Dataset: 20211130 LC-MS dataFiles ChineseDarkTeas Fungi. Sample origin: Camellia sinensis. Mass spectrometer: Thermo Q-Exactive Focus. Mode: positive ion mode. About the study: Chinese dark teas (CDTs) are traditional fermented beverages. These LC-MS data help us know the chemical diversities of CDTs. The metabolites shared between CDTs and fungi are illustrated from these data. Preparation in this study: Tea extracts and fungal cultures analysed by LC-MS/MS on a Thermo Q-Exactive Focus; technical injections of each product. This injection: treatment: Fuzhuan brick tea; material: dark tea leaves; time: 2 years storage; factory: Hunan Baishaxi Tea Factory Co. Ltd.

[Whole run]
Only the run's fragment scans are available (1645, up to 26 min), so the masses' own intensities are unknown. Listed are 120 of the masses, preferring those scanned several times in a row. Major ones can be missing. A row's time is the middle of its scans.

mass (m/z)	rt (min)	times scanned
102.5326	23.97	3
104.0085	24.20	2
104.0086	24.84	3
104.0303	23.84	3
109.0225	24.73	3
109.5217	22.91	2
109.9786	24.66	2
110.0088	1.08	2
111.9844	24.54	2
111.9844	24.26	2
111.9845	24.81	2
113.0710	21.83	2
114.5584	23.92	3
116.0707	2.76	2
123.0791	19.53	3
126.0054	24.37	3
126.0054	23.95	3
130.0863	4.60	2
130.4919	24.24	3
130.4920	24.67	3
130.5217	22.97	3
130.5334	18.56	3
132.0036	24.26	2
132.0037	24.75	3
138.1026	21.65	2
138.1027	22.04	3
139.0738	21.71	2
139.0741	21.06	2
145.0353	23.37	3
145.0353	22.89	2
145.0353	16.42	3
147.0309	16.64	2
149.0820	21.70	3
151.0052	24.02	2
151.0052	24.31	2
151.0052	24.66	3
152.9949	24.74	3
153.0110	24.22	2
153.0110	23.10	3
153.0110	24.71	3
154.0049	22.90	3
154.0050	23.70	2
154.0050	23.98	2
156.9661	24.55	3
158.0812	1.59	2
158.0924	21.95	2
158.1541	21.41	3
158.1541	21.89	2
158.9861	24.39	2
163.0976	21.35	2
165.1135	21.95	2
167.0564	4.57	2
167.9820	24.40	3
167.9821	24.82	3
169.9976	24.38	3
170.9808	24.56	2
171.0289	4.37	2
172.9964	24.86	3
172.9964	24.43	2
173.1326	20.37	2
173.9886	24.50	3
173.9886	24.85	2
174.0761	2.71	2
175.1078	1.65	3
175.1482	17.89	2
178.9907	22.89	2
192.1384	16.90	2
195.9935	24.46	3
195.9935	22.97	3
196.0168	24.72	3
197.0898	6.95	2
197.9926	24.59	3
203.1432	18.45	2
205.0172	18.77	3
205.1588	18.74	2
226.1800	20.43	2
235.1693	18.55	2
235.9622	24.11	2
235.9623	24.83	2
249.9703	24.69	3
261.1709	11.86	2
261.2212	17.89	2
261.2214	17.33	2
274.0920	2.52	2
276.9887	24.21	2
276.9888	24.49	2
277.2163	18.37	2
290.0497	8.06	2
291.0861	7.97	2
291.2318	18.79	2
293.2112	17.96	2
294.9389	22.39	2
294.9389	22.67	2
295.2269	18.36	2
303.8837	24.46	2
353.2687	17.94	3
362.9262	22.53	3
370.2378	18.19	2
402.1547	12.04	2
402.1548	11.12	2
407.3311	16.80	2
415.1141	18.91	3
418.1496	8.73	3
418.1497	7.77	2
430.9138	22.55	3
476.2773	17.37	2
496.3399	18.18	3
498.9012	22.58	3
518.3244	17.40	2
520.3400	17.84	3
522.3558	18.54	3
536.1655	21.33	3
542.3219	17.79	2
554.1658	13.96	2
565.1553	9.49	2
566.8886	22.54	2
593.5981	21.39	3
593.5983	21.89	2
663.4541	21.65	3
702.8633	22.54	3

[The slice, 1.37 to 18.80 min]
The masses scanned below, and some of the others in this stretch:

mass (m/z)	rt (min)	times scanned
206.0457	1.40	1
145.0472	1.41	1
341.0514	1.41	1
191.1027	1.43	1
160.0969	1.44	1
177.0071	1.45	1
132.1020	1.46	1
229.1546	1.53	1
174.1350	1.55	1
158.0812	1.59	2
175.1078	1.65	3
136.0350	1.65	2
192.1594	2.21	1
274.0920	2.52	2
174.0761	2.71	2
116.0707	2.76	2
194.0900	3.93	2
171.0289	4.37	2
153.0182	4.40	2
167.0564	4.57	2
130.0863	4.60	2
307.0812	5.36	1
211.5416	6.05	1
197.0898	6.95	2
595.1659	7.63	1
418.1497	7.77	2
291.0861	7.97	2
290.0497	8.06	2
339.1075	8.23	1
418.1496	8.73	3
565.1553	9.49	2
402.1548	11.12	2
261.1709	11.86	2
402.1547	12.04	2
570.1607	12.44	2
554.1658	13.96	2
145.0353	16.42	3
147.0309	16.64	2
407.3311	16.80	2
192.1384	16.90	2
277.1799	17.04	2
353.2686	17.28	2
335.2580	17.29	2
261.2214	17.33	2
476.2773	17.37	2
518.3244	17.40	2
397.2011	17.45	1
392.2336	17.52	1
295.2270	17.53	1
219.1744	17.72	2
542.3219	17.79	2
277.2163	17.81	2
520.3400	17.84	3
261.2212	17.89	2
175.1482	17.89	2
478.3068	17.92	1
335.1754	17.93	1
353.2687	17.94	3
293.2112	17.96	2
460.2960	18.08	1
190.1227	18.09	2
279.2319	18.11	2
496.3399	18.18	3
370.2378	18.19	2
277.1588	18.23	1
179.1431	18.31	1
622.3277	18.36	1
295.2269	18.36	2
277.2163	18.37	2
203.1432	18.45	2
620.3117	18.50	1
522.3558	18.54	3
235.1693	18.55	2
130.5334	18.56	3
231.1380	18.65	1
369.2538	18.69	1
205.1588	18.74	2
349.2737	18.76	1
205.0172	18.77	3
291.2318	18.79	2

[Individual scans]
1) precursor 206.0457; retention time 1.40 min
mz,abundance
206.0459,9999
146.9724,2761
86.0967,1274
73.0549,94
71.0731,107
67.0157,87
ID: Likely choline sulfate, C[N+](C)(C)CCOS(=O)(=O)[O-] (C5H13NO4S, [M+Na]+). Likely class: Organic sulfuric acids and derivatives.
Peaks: m/z 206.0459 precursor; m/z 146.9724 C2H4NaO4S+ (C3H9N lost); m/z 86.0967 C5H12N+ (HNaO4S lost)
Chance of each structure for C5H13NO4S [M+Na]+: choline sulfate, C[N+](C)(C)CCOS(=O)(=O)[O-] 0.76; none of these 0.24

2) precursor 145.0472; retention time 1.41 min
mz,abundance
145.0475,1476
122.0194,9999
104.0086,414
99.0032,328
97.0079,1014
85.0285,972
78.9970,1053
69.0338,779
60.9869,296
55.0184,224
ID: Composition C4H10NaO4+; not identified further. Much of the strong signal is not assigned to this ion.

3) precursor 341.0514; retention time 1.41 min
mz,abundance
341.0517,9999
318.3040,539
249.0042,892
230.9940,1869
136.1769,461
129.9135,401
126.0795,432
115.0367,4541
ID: [M+Na]+ of C9H18O10S; a weak lead is O=S(=O)(O)CC1OC(OCC(O)CO)C(O)C(O)C1O or something close to it. Likely class: Glycerolipids.
Peaks: m/z 341.0517 precursor; m/z 249.0042 C6H10NaO7S+ (C3H8O3 lost); m/z 115.0367 C3H8NaO3+

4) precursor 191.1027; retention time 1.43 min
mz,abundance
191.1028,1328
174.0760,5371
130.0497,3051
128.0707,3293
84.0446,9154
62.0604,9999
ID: Tentatively n5-(2-hydroxyethyl)-l-glutamine, NC(CCC(=O)NCCO)C(=O)O (C7H14N2O4, [M+H]+). Likely class: Carboxylic acids and derivatives.
Peaks: m/z 191.1028 precursor; m/z 174.0760 C7H12NO4+ (NH3 lost); m/z 130.0497 C5H8NO3+ (C2H7NO lost); m/z 128.0707 C6H10NO2+ (CH5NO2 lost); m/z 84.0446 C4H6NO+ (C3H9NO3 lost); m/z 62.0604 C2H8NO+ (C5H7NO3 lost)
Chance of each structure for C7H14N2O4 [M+H]+: n5-(2-hydroxyethyl)-l-glutamine, NC(CCC(=O)NCCO)C(=O)O 0.64; 2-amino-5-(2-aminoethoxy)-5-oxopentanoic acid, NCCOC(=O)CCC(N)C(=O)O 0.12; none of these 0.24

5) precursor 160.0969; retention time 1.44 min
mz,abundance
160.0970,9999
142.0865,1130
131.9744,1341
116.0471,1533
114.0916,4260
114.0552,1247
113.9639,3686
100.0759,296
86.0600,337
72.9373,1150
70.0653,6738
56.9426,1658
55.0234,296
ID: Likely formula C7H13NO3 ([M+H]+, ion C7H14NO3+).
Peaks: m/z 160.0970 precursor; m/z 142.0865 C7H12NO2+ (H2O lost); m/z 114.0916 C6H12NO+ (CH2O2 lost); m/z 114.0552 C5H8NO2+ (C2H6O lost); m/z 100.0759 C5H10NO+ (C2H4O2 lost); m/z 86.0600 C4H8NO+ (C3H6O2 lost); m/z 70.0653 C4H8N+ (C3H6O3 lost)
Chance of each structure for C7H13NO3 [M+H]+: Medicanine, O=C(O)C1CCN1CCCO 0.42; 1-(2-hydroxyethyl)pyrrolidine-2-carboxylic acid, O=C(O)C1CCCN1CCO 0.06; 1-(1-hydroxyethyl)pyrrolidine-2-carboxylic acid, CC(O)N1CCCC1C(=O)O 0.05; none of these 0.47

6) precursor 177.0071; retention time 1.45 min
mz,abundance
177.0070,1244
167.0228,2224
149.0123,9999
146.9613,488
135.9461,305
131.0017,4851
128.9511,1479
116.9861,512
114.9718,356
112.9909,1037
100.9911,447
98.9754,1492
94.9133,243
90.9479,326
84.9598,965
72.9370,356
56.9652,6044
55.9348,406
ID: Reads as calcium adduct ion (CaC4H9O5+).

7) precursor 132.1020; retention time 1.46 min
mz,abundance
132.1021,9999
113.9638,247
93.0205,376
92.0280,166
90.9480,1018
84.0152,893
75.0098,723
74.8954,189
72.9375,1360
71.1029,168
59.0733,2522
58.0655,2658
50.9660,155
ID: Composition C6H14NO2+; not identified further. This scan alone may not settle the call.
Peaks: m/z 132.1021 precursor; m/z 58.0655 C3H8N+ (C3H6O2 lost)

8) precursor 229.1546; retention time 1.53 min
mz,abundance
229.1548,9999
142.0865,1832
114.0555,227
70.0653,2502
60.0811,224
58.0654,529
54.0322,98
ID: [M]+ of C11H21N2O3; a weak lead is Tmap, CC(C(=O)N1CCCC1C(=O)[O-])[N+](C)(C)C or something close to it. Likely class: Carboxylic acids and derivatives.
Peaks: m/z 229.1548 precursor; m/z 142.0865 C7H12NO2+ (C4H9NO lost); m/z 114.0555 C5H8NO2+ (C6H13NO lost); m/z 70.0653 C4H8N+ (C7H13NO3 lost); m/z 60.0811 C3H10N+ (C8H11NO3 lost); m/z 58.0654 C3H8N+ (C8H13NO3 lost)
Chance of each structure for C11H20N2O3 [M]+: Tmap, CC(C(=O)N1CCCC1C(=O)[O-])[N+](C)(C)C 0.44; none of these 0.56

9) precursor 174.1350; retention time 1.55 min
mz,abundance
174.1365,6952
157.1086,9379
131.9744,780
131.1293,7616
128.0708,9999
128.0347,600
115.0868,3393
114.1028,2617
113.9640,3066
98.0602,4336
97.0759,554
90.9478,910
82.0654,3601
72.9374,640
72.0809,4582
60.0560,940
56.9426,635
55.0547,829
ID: Likely formula C6H15N5O ([M+H]+, ion C6H16N5O+). Likely class: Carboxylic acids and derivatives.
Peaks: m/z 174.1365 precursor; m/z 157.1086 C6H13N4O+ (NH3 lost); m/z 131.1293 C5H15N4+ (HNCO lost); m/z 115.0868 C5H11N2O+ (CH5N3 lost); m/z 114.1028 C5H12N3+ (CH4N2O lost); m/z 97.0759 C5H9N2+ (CH7N3O lost); m/z 72.0809 C4H10N+ (C2H6N4O lost)
Chance of each structure for C6H15N5O [M+H]+: 4-(diaminomethylideneamino)butylurea, N=C(N)NCCCCNC(N)=O (in silico) 0.20; none of these 0.80

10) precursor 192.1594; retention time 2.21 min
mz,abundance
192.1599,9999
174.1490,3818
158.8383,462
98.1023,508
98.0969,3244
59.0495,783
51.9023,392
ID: Composition C9H22NO3+; not identified further.
Peaks: m/z 192.1599 precursor; m/z 174.1490 C9H20NO2+ (H2O lost); m/z 98.0969 C6H12N+; m/z 59.0495 C3H7O+ (C6H15NO2 lost)
Chance of each structure for C9H21NO3 [M+H]+: Triisopropanolamine, CC(O)CN(CC(C)O)CC(C)O 0.21; none of these 0.79

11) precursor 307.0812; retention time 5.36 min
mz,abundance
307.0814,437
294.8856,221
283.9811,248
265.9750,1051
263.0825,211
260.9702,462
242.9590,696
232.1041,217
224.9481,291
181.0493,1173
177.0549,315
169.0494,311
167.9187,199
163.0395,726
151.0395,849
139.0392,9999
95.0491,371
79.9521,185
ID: Likely Epigallocatechin, Oc1cc(O)c2c(c1)OC(c1cc(O)c(O)c(O)c1)C(O)C2 (C15H14O7, [M+H]+). Likely class: Flavonoids.
Peaks: m/z 307.0814 precursor; m/z 181.0493 C9H9O4+ (piece *C1Oc2cc(O)cc(O)c2CC1O); m/z 163.0395 C9H7O3+ (C6H8O4 lost); m/z 151.0395 C8H7O3+ (C7H8O4 lost); m/z 139.0392 C7H7O3+ (C8H8O4 lost)
Chance of each structure for C15H14O7 [M+H]+: Epigallocatechin, Oc1cc(O)c2c(c1)OC(c1cc(O)c(O)c(O)c1)C(O)C2 0.85; none of these 0.15

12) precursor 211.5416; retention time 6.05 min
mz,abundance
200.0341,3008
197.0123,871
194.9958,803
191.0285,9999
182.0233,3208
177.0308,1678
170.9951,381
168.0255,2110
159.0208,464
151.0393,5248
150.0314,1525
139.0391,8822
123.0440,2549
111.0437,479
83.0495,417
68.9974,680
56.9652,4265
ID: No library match. No confident formula.

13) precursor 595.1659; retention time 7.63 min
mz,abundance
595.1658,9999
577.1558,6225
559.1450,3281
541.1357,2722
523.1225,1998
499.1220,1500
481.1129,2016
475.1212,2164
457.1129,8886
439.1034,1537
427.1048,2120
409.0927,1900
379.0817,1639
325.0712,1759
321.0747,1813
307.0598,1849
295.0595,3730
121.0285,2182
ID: Composition C27H31O15+; not identified further.
Peaks: m/z 595.1658 precursor; m/z 577.1558 C27H29O14+ (H2O lost); m/z 559.1450 C27H27O13+ (2 H2O lost); m/z 541.1357 C27H25O12+ (3 H2O lost); m/z 481.1129 C25H21O10+; m/z 457.1129 C23H21O10+ (C4H10O5 lost); m/z 325.0712 C18H13O6+; m/z 307.0598 C18H11O5+; m/z 295.0595 C17H11O5+; m/z 121.0285 C7H5O2+

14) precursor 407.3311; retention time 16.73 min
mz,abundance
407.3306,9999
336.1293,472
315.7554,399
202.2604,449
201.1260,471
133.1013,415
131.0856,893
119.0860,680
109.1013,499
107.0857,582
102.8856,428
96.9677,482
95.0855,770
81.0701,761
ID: Tentative composition C29H43O+. This scan alone may not settle the call.
Peaks: m/z 407.3306 precursor; m/z 133.1013 C10H13+; m/z 131.0856 C10H11+; m/z 119.0860 C9H11+; m/z 109.1013 C8H13+; m/z 107.0857 C8H11+; m/z 95.0855 C7H11+; m/z 81.0701 C6H9+

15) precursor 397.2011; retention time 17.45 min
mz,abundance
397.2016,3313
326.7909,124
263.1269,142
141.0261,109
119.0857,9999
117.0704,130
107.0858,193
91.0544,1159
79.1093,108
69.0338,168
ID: Composition C24H29O5+; not identified further.
Peaks: m/z 397.2016 precursor; m/z 119.0857 C9H11+; m/z 91.0544 C7H7+

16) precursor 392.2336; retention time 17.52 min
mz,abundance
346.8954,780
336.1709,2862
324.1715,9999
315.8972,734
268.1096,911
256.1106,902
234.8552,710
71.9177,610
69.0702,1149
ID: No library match. Tentative formulas, best first: C24H30N3O2+, score 0.60. Top candidate: [M+H]+ of C24H29N3O2. Under C24H30N3O2+: assigned ions: 336.1709 C20H22N3O2+, 324.1715 C19H22N3O2+, 69.0702 C5H9+. Precursor loses C4H8 to 336.1709, C5H8 to 324.1715.

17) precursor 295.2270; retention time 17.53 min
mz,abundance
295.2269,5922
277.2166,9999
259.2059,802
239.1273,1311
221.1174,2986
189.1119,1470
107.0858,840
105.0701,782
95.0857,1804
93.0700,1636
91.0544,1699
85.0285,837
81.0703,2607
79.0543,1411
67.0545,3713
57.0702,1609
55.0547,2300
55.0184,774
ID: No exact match. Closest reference: FA 18:2;O3 ([M+H-2H2O]+ 293.2111), shifted by +2.0157 (+H2). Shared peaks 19, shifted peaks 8. That gives C18H31O3+. Treat the relationship as a lead only.
Peaks: m/z 295.2269 precursor; m/z 277.2166 C18H29O2+ (H2O lost); m/z 259.2059 C18H27O+ (2 H2O lost); m/z 107.0858 C8H11+ (C10H20O3 lost); m/z 105.0701 C8H9+ (C10H22O3 lost); m/z 95.0857 C7H11+; m/z 93.0700 C7H9+; m/z 91.0544 C7H7+; m/z 81.0703 C6H9+; m/z 79.0543 C6H7+; m/z 67.0545 C5H7+; m/z 57.0702 C4H9+; m/z 55.0547 C4H7+; m/z 55.0184 C3H3O+

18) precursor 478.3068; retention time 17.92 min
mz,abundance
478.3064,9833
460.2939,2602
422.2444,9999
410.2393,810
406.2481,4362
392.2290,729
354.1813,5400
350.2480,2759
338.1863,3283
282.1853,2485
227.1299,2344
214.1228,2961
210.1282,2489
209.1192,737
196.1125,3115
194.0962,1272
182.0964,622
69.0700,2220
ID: Likely formula C29H39N3O3 ([M+H]+, ion C29H40N3O3+).
Peaks: m/z 478.3064 precursor; m/z 422.2444 C25H32N3O3+ (C4H8 lost); m/z 354.1813 C20H24N3O3+ (C9H16 lost); m/z 350.2480 C24H32NO+ (C5H8N2O2 lost); m/z 338.1863 C20H24N3O2+ (C9H16O lost); m/z 282.1853 C19H24NO+ (C10H16N2O2 lost); m/z 227.1299 C15H17NO+•; m/z 214.1228 C14H16NO+; m/z 210.1282 C15H16N+; m/z 196.1125 C14H14N+; m/z 194.0962 C14H12N+; m/z 182.0964 C13H12N+; m/z 69.0700 C5H9+

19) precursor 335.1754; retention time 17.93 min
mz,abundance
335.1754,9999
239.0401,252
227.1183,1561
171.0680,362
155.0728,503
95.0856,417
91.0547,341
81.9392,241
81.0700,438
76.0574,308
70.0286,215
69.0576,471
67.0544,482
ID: Likely formula C21H22N2O2 ([M+H]+, ion C21H23N2O2+).
Peaks: m/z 335.1754 precursor; m/z 227.1183 C14H15N2O+ (C7H8O lost); m/z 171.0680 C11H9NO+•; m/z 155.0728 C11H9N+•; m/z 95.0856 C7H11+; m/z 91.0547 C7H7+; m/z 81.0700 C6H9+; m/z 70.0286 C3H4NO+; m/z 67.0544 C5H7+
Chance of each structure for C21H22N2O2 [M+H]+: strychnine, O=C1CC2OCC=C3CN4CCC56c7ccccc7N1C5C2C3CC46 0.26; COc1ccc(C2Nc3ccccc3NC3=C2C(=O)CC(C)C3)cc1 0.04; Eurotiumin E, COc1ccc(Cc2ncc(Cc3ccc(OC)cc3)c(C)n2)cc1 0.03; none of these 0.67

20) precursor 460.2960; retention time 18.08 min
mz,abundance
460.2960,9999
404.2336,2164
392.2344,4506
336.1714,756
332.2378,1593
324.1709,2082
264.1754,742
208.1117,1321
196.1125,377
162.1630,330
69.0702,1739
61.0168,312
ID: Likely formula C29H37N3O2 ([M+H]+, ion C29H38N3O2+).
Peaks: m/z 460.2960 precursor; m/z 404.2336 C25H30N3O2+ (C4H8 lost); m/z 392.2344 C24H30N3O2+ (C5H8 lost); m/z 336.1714 C20H22N3O2+ (C9H16 lost); m/z 332.2378 C24H30N+ (C5H8N2O2 lost); m/z 324.1709 C19H22N3O2+ (C10H16 lost); m/z 264.1754 C19H22N+ (C10H16N2O2 lost); m/z 208.1117 C15H14N+; m/z 196.1125 C14H14N+; m/z 69.0702 C5H9+
Chance of each structure for C29H37N3O2 [M+H]+: C=CC(C)(C)c1[nH]c2c(C=CC(=C)C)cc(CC=C(C)C)cc2c1CC1N=C(O)C(C)N=C1O (in silico) 0.07; C=CC(C)(C)c1[nH]c2c(C=CC(=C)C)c(CC=C(C)C)ccc2c1CC1NC(=O)C(C)NC1=O (in silico) 0.05; C=CC(C)(C)c1[nH]c2ccc(C=CC(=C)C)c(CC=C(C)C)c2c1CC1NC(=O)C(C)NC1=O (in silico) 0.03; none of these 0.85

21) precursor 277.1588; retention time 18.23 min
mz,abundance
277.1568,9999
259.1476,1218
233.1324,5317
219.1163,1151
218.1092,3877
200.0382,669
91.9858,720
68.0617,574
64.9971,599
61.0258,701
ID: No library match. Tentative formulas, best first: C20H21O+, score 0.92. Under C20H21O+: assigned product ions: 259.1476 C20H19+, 233.1324 C18H17+, 219.1163 C17H15+. Precursor loses H2O to 259.1476.

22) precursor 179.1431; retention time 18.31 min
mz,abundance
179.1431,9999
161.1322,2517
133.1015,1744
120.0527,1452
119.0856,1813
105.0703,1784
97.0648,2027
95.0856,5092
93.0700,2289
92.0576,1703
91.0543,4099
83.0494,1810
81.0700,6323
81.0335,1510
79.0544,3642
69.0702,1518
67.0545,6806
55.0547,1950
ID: Composition C12H19O+; not identified further.
Peaks: m/z 179.1431 precursor; m/z 161.1322 C12H17+ (H2O lost); m/z 133.1015 C10H13+ (C2H6O lost); m/z 119.0856 C9H11+ (C3H8O lost); m/z 105.0703 C8H9+ (C4H10O lost); m/z 97.0648 C6H9O+ (C6H10 lost); m/z 95.0856 C7H11+ (C5H8O lost); m/z 93.0700 C7H9+ (C5H10O lost); m/z 91.0543 C7H7+ (C5H12O lost); m/z 83.0494 C5H7O+ (C7H12 lost); m/z 81.0700 C6H9+ (C6H10O lost); m/z 81.0335 C5H5O+ (C7H14 lost); m/z 79.0544 C6H7+ (C6H12O lost); m/z 69.0702 C5H9+ (C7H10O lost); m/z 67.0545 C5H7+ (C7H12O lost); m/z 55.0547 C4H7+ (C8H12O lost)

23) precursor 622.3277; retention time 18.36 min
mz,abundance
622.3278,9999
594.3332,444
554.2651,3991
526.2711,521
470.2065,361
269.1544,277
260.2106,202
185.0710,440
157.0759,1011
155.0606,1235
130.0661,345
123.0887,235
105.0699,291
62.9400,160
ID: Likely formula C38H43N3O5 ([M+H]+, ion C38H44N3O5+).
Peaks: m/z 622.3278 precursor; m/z 594.3332 C37H44N3O4+ (CO lost); m/z 554.2651 C33H36N3O5+ (C5H8 lost); m/z 526.2711 C32H36N3O4+ (C6H8O lost); m/z 269.1544 C18H21O2+; m/z 185.0710 C11H9N2O+; m/z 157.0759 C10H9N2+; m/z 155.0606 C10H7N2+; m/z 130.0661 C9H8N+; m/z 105.0699 C8H9+
Chance of each structure for C38H43N3O5 [M+H]+: eurotinoid B, C=CC(C)(C)c1[nH]c2ccccc2c1C=C1NC(=O)C2(CC(CCc3c(O)cc(CC=C(C)C)c(O)c3C=O)C=CC2C)NC1=O 0.26; C=CC(C)(C)c1[nH]c2ccccc2c1C=C1NC(=O)C2(CC(C)C=CC2CCc2c(O)cc(CC=C(C)C)c(O)c2C=O)NC1=O 0.24; none of these 0.50

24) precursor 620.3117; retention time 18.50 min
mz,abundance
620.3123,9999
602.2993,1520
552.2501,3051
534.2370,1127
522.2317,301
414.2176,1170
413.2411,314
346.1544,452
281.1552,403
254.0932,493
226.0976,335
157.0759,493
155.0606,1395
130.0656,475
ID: Composition C38H42N3O5+; not identified further.
Peaks: m/z 620.3123 precursor; m/z 552.2501 C33H34N3O5+ (C5H8 lost); m/z 414.2176 C26H28N3O2+; m/z 254.0932 C14H12N3O2+; m/z 226.0976 C13H12N3O+; m/z 157.0759 C10H9N2+; m/z 155.0606 C10H7N2+; m/z 130.0656 C9H8N+
Chance of each structure for C38H41N3O5 [M+H]+: C=CC(C)(C)c1[nH]c2ccccc2c1C=C1NC(=O)C2(CC(C)C=CC2C=Cc2c(O)cc(CC=C(C)C)c(O)c2C=O)NC1=O 0.19; C=CC(C)(C)c1[nH]c2ccccc2c1C=C1NC(=O)C2(CC(C=Cc3c(O)cc(CC=C(C)C)c(O)c3C=O)C=CC2C)NC1=O 0.05; none of these 0.76

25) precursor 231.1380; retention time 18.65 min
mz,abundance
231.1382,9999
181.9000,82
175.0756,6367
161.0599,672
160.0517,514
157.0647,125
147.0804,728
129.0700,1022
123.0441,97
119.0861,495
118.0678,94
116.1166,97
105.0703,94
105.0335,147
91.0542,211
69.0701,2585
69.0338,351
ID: Likely formula C15H18O2 ([M+H]+, ion C15H19O2+).
Peaks: m/z 231.1382 precursor; m/z 175.0756 C11H11O2+ (C4H8 lost); m/z 161.0599 C10H9O2+ (C5H10 lost); m/z 147.0804 C10H11O+ (C5H8O lost); m/z 129.0700 C10H9+ (C5H10O2 lost); m/z 119.0861 C9H11+ (C6H8O2 lost); m/z 69.0701 C5H9+ (C10H10O2 lost); m/z 69.0338 C4H5O+ (C11H14O lost)

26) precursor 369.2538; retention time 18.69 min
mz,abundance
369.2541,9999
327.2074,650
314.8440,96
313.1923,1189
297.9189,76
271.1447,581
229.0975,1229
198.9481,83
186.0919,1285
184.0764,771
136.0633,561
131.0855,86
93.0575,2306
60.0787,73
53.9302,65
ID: Best formula C23H32N2O2 as [M+H]+; not identified further.
Peaks: m/z 369.2541 precursor; m/z 327.2074 C20H27N2O2+ (C3H6 lost); m/z 313.1923 C19H25N2O2+ (C4H8 lost); m/z 271.1447 C16H19N2O2+ (C7H14 lost); m/z 229.0975 C13H13N2O2+ (C10H20 lost); m/z 186.0919 C12H12NO+ (C11H21NO lost); m/z 184.0764 C12H10NO+ (C11H23NO lost); m/z 136.0633 C7H8N2O+•; m/z 93.0575 C6H7N+•

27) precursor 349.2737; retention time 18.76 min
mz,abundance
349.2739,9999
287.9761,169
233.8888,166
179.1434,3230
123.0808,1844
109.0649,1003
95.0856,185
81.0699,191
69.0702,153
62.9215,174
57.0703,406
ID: Composition C22H37O3+; not identified further.
Peaks: m/z 349.2739 precursor; m/z 179.1434 C12H19O+ (C10H18O2 lost); m/z 123.0808 C8H11O+; m/z 109.0649 C7H9O+; m/z 95.0856 C7H11+; m/z 81.0699 C6H9+; m/z 69.0702 C5H9+; m/z 57.0703 C4H9+

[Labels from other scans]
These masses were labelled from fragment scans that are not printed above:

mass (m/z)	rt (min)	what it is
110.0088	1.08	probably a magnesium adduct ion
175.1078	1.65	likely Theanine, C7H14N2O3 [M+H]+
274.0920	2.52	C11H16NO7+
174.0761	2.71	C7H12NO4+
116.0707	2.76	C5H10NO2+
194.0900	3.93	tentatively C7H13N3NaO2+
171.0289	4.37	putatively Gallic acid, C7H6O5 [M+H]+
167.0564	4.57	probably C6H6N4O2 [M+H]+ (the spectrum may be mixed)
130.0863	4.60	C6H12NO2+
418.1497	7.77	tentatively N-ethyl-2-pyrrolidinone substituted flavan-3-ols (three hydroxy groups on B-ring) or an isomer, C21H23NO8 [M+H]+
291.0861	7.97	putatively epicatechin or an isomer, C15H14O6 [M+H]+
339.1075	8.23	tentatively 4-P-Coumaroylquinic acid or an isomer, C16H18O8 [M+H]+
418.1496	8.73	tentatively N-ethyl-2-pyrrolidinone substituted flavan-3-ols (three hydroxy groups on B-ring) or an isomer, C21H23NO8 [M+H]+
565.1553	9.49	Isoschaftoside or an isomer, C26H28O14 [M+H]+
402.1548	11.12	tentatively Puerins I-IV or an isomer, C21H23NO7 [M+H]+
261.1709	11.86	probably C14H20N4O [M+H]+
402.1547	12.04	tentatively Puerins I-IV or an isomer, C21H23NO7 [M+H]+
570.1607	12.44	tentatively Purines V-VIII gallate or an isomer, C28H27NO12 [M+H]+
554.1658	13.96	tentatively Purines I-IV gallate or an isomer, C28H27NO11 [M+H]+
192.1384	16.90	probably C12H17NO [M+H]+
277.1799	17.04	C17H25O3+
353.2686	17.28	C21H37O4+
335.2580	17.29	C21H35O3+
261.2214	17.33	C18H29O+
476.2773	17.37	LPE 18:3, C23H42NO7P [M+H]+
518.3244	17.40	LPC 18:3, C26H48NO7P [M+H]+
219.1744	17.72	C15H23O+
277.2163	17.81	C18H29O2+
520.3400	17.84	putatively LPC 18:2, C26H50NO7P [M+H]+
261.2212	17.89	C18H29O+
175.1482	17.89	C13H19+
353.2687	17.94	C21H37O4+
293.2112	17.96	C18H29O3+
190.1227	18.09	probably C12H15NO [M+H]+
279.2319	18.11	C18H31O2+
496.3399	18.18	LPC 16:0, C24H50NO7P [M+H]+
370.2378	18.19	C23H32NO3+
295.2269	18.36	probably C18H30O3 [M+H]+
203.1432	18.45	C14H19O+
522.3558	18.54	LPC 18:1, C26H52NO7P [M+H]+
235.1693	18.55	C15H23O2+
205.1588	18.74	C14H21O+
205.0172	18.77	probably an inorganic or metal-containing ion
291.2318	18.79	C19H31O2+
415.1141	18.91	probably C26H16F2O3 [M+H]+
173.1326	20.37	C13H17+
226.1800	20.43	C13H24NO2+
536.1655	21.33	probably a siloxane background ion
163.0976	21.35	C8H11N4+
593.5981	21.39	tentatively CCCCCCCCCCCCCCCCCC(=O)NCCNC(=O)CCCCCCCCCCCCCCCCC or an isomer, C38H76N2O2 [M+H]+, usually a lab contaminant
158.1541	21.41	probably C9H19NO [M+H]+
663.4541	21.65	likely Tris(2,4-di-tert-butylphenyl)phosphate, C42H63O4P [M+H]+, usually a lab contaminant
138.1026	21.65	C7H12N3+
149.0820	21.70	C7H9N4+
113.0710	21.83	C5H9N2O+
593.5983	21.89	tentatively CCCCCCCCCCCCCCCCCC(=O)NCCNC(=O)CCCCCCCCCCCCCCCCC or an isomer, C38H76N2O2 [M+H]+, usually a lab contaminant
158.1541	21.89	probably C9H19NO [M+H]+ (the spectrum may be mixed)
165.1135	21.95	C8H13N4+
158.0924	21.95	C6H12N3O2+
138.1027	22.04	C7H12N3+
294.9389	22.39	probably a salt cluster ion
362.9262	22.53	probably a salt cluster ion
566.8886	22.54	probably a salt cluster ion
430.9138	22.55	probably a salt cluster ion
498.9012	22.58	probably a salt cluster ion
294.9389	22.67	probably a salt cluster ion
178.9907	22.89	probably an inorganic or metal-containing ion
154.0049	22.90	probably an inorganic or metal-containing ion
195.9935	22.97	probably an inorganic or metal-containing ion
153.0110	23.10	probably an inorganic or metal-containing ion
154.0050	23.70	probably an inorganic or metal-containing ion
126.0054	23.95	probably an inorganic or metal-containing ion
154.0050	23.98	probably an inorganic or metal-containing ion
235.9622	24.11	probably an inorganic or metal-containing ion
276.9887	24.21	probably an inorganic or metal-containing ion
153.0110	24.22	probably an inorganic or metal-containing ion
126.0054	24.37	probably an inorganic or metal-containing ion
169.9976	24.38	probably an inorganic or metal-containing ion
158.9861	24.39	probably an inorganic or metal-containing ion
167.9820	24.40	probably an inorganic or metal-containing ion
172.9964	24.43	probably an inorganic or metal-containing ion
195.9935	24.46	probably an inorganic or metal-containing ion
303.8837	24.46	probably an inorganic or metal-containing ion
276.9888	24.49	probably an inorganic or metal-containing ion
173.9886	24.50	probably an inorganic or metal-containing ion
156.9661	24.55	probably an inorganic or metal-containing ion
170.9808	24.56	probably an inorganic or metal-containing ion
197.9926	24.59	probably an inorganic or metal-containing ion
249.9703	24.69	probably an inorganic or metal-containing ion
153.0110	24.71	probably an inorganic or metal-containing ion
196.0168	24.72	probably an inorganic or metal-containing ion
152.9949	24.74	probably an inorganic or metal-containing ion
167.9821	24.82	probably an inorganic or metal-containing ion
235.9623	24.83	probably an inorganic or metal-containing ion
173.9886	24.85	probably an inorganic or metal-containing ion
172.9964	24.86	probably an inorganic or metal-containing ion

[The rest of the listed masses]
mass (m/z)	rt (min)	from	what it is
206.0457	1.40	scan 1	likely choline sulfate, C5H13NO4S [M+Na]+
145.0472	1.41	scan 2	probably C4H10NaO4+ (the spectrum may be mixed)
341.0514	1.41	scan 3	tentatively O=S(=O)(O)CC1OC(OCC(O)CO)C(O)C(O)C1O or an isomer, C9H18O10S [M+Na]+
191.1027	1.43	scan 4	tentatively n5-(2-hydroxyethyl)-l-glutamine, C7H14N2O4 [M+H]+
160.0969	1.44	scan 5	probably C7H13NO3 [M+H]+
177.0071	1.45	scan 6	probably a calcium adduct ion
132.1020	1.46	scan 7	probably C6H14NO2+
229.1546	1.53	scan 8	tentatively Tmap or an isomer, C11H21N2O3 [M]+
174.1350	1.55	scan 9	probably C6H15N5O [M+H]+
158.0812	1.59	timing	probably [M+H-NH3]+ of the molecule that gives 175.1078 (likely Theanine)
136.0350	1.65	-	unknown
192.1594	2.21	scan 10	C9H22NO3+
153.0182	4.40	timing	probably [M+H-H2O]+ of the molecule that gives 171.0289 (putatively Gallic acid)
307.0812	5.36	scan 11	likely Epigallocatechin, C15H14O7 [M+H]+
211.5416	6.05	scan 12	unknown
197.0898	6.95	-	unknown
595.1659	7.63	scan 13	C27H31O15+
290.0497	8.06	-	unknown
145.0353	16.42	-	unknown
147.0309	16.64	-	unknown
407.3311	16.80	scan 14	tentatively C29H43O+
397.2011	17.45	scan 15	C24H29O5+
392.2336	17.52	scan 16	unknown
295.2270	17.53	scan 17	C18H31O3+
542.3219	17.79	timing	probably [M+Na]+ of the molecule that gives 520.3400 (putatively LPC 18:2)
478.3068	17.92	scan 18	probably C29H39N3O3 [M+H]+
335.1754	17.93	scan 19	probably C21H22N2O2 [M+H]+
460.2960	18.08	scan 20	probably C29H37N3O2 [M+H]+
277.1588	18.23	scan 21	unknown
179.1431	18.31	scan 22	C12H19O+
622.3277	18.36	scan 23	probably C38H43N3O5 [M+H]+
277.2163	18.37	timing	probably [M+H-H2O]+ of the molecule that gives 295.2269 (C18H30O3)
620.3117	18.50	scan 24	C38H42N3O5+
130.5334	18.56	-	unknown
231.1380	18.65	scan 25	probably C15H18O2 [M+H]+
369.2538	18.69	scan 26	probably C23H32N2O2 [M+H]+
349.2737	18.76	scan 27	C22H37O3+
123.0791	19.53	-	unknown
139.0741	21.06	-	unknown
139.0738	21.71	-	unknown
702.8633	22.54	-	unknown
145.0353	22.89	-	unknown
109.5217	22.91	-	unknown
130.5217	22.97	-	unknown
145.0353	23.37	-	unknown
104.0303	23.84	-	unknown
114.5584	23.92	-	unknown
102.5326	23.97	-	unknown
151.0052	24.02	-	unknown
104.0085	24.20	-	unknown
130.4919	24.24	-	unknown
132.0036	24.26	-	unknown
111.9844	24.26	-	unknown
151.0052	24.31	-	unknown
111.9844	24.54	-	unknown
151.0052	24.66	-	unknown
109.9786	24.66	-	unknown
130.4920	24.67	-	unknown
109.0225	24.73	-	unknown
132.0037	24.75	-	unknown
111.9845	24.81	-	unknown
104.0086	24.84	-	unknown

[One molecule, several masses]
- At 1.65 min, 2 masses probably come from one molecule, likely Theanine (C7H14N2O3): 175.1078 [M+H]+ and 158.0812 [M+H-NH3]+.
- At 4.37 min, 2 masses probably come from one molecule, putatively Gallic acid (C7H6O5): 171.0289 [M+H]+ and 153.0182 [M+H-H2O]+.
- At 17.84 min, 2 masses probably come from one molecule, putatively LPC 18:2 (C26H50NO7P): 520.3400 [M+H]+ and 542.3219 [M+Na]+.
- At 18.36 min, 2 masses probably come from one molecule, C18H30O3: 295.2269 [M+H]+ and 277.2163 [M+H-H2O]+.